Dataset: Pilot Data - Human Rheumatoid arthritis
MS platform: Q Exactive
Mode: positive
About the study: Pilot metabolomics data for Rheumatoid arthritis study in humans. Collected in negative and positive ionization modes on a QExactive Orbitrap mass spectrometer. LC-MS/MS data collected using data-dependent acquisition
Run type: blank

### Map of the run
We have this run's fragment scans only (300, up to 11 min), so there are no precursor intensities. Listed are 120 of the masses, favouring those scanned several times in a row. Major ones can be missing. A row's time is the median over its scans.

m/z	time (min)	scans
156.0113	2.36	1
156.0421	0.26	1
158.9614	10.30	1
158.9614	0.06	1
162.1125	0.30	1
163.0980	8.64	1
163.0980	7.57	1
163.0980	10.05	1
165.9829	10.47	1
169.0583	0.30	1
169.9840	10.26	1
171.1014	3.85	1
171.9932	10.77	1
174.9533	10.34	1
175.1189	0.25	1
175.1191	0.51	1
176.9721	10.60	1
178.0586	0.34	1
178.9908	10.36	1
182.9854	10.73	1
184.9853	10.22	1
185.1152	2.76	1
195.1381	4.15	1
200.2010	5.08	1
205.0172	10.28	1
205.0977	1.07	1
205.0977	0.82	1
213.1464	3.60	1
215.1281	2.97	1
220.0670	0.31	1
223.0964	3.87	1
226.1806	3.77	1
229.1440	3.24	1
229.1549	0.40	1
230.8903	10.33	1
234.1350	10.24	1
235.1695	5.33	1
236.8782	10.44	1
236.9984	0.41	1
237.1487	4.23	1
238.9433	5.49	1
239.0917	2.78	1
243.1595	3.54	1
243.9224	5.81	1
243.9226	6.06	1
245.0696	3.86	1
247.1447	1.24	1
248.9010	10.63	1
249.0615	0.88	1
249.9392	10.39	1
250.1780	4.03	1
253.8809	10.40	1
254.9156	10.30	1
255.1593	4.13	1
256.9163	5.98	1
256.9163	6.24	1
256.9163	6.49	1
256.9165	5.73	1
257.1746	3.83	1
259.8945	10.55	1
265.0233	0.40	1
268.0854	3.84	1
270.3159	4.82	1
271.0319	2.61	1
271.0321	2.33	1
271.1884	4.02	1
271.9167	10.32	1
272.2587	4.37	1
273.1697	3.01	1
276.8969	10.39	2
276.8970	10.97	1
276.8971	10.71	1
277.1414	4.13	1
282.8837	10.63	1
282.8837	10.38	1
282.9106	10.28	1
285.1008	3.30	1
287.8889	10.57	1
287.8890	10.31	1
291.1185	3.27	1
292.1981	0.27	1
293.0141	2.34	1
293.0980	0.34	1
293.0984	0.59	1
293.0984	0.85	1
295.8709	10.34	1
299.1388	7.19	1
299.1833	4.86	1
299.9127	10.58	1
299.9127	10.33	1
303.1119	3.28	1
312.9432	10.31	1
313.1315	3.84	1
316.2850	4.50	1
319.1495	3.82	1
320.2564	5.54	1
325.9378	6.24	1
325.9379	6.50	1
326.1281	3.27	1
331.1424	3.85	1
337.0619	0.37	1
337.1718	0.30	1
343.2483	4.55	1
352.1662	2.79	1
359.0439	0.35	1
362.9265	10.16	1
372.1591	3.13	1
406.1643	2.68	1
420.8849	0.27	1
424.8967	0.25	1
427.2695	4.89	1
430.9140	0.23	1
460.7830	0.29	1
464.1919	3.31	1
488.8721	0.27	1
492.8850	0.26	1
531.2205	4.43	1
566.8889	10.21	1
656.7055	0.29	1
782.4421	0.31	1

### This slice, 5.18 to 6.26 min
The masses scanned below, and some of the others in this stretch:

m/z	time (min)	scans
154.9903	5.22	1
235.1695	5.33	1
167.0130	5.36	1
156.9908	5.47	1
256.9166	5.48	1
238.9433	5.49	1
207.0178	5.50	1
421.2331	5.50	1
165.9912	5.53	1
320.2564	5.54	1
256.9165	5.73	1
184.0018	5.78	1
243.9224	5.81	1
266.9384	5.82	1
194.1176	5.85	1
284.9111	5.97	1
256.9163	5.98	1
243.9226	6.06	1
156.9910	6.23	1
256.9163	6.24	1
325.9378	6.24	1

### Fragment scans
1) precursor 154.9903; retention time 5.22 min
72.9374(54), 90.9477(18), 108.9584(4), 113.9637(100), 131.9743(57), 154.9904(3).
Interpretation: Likely inorganic or metal-containing ion. Confidence 0.80.

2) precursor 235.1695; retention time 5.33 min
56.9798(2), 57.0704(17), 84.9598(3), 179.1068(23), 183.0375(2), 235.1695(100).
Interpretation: Ion C15H23O2+, likely [M+H]+ of C15H22O2; structure open. Confidence 0.87.
Assigned peaks: 235.1695 C15H23O2+ (precursor) | 179.1068 C11H15O2+ | 57.0704 C4H9+
Ranked candidates for C15H22O2 [M+H]+: 32% 3,5-Ditert-butyl-4-hydroxybenzaldehyde, CC(C)(C)c1cc(C=O)cc(C(C)(C)C)c1O | 9% 3,5-Di-tert-butylsalicylaldehyde, CC(C)(C)c1cc(C=O)c(O)c(C(C)(C)C)c1 | 3% [2,6-di(butan-2-yl)phenyl] formate, CCC(C)c1cccc(C(C)CC)c1OC=O | 56% not listed

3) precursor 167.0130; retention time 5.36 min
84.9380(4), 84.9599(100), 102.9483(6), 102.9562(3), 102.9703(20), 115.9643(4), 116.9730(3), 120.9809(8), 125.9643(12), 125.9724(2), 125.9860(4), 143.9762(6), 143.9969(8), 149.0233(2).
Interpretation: Likely inorganic or metal-containing ion. Confidence 0.80.

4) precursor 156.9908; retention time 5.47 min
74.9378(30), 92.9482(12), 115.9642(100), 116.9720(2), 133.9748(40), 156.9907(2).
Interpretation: Likely inorganic or metal-containing ion. Confidence 0.80.

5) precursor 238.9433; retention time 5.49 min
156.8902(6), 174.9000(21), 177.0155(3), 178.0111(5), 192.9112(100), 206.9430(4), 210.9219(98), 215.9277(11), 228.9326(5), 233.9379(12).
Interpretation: Likely inorganic or metal-containing ion. Confidence 0.80.

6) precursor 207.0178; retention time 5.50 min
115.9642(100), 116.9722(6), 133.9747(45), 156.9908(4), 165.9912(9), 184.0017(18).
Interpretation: Likely inorganic or metal-containing ion. A better scan would help confirm this. Confidence 0.78.

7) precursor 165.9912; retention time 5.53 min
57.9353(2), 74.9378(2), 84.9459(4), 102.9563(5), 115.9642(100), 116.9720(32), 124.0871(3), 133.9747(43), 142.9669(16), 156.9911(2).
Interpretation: Likely inorganic or metal-containing ion. Confidence 0.80.

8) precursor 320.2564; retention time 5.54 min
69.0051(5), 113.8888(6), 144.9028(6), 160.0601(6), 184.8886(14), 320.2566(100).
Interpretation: Composition C18H35NNaO2+; not identified further. Another ion of the same compound would help confirm this.

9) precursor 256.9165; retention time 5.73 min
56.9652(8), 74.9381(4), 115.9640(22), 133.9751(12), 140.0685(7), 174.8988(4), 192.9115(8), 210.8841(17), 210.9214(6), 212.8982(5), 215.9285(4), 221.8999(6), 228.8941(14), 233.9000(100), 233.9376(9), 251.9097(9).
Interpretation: Likely inorganic or metal-containing ion. Confidence 0.80.

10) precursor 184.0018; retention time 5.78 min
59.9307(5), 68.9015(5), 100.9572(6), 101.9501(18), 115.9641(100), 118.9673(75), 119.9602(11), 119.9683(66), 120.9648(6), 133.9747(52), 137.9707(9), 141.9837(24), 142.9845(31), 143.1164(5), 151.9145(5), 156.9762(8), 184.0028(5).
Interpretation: Likely inorganic or metal-containing ion. Confidence 0.80.

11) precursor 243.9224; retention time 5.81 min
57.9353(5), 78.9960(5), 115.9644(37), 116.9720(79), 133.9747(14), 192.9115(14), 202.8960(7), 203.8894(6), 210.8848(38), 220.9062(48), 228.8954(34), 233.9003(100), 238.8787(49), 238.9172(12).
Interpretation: Likely inorganic or metal-containing ion. Confidence 0.80.

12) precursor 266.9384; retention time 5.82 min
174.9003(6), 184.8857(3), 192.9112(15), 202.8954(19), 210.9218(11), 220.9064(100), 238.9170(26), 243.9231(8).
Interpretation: Likely inorganic or metal-containing ion. Confidence 0.80.

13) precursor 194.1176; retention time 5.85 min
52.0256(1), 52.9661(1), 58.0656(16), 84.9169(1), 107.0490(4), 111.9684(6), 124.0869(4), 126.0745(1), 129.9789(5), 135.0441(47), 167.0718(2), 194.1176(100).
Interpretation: [M]+ of C11H16NO2; best candidate, uncertain: (4-carboxyphenyl)methyl-trimethylazanium, C[N+](C)(C)Cc1ccc(C(=O)O)cc1. Confidence 0.57.
Assigned peaks: 194.1176 C11H16NO2+ (precursor) | 135.0441 C8H7O2+ | 107.0490 C7H7O+ | 58.0656 C3H8N+
Ranked candidates for C11H16NO2 [M]+: 57% (4-carboxyphenyl)methyl-trimethylazanium, C[N+](C)(C)Cc1ccc(C(=O)O)cc1 | 6% (3-carboxyphenyl)methyl-trimethylazanium, C[N+](C)(C)Cc1cccc(C(=O)O)c1 | 37% not listed

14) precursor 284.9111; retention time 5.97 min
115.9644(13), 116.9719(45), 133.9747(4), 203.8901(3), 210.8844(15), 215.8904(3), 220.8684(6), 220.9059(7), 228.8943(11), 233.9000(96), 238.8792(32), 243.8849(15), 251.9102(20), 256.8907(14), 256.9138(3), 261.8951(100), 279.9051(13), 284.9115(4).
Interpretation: Likely inorganic or metal-containing ion. Confidence 0.80.

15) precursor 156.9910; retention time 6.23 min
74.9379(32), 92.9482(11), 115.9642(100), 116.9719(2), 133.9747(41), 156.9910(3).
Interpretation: Likely inorganic or metal-containing ion. Confidence 0.80.

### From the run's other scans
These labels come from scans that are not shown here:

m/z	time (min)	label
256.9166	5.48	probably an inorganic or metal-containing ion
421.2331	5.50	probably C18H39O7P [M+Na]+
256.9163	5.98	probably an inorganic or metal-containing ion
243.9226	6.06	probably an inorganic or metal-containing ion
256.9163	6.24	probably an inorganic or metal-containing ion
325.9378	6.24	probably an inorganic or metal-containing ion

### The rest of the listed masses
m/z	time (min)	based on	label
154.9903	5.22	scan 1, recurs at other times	probably an inorganic or metal-containing ion (perhaps background, or a peak's tail)
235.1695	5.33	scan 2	probably C15H22O2 [M+H]+
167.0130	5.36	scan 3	probably an inorganic or metal-containing ion
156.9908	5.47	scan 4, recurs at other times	probably an inorganic or metal-containing ion (perhaps background, or a peak's tail)
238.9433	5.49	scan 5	probably an inorganic or metal-containing ion
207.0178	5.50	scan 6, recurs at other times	probably an inorganic or metal-containing ion (perhaps background, or a peak's tail)
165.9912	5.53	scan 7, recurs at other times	probably an inorganic or metal-containing ion (perhaps background, or a peak's tail)
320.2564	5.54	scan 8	probably C18H35NNaO2+
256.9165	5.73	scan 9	probably an inorganic or metal-containing ion
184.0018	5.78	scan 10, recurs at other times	probably an inorganic or metal-containing ion (perhaps background, or a peak's tail)
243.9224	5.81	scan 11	probably an inorganic or metal-containing ion
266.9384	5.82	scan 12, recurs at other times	probably an inorganic or metal-containing ion (perhaps background, or a peak's tail)
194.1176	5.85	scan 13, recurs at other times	tentatively (4-carboxyphenyl)methyl-trimethylazanium, C11H16NO2 [M]+, usually a lab contaminant (perhaps background, or a peak's tail)
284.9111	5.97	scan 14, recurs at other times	probably an inorganic or metal-containing ion (perhaps background, or a peak's tail)
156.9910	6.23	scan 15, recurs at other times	probably an inorganic or metal-containing ion (perhaps background, or a peak's tail)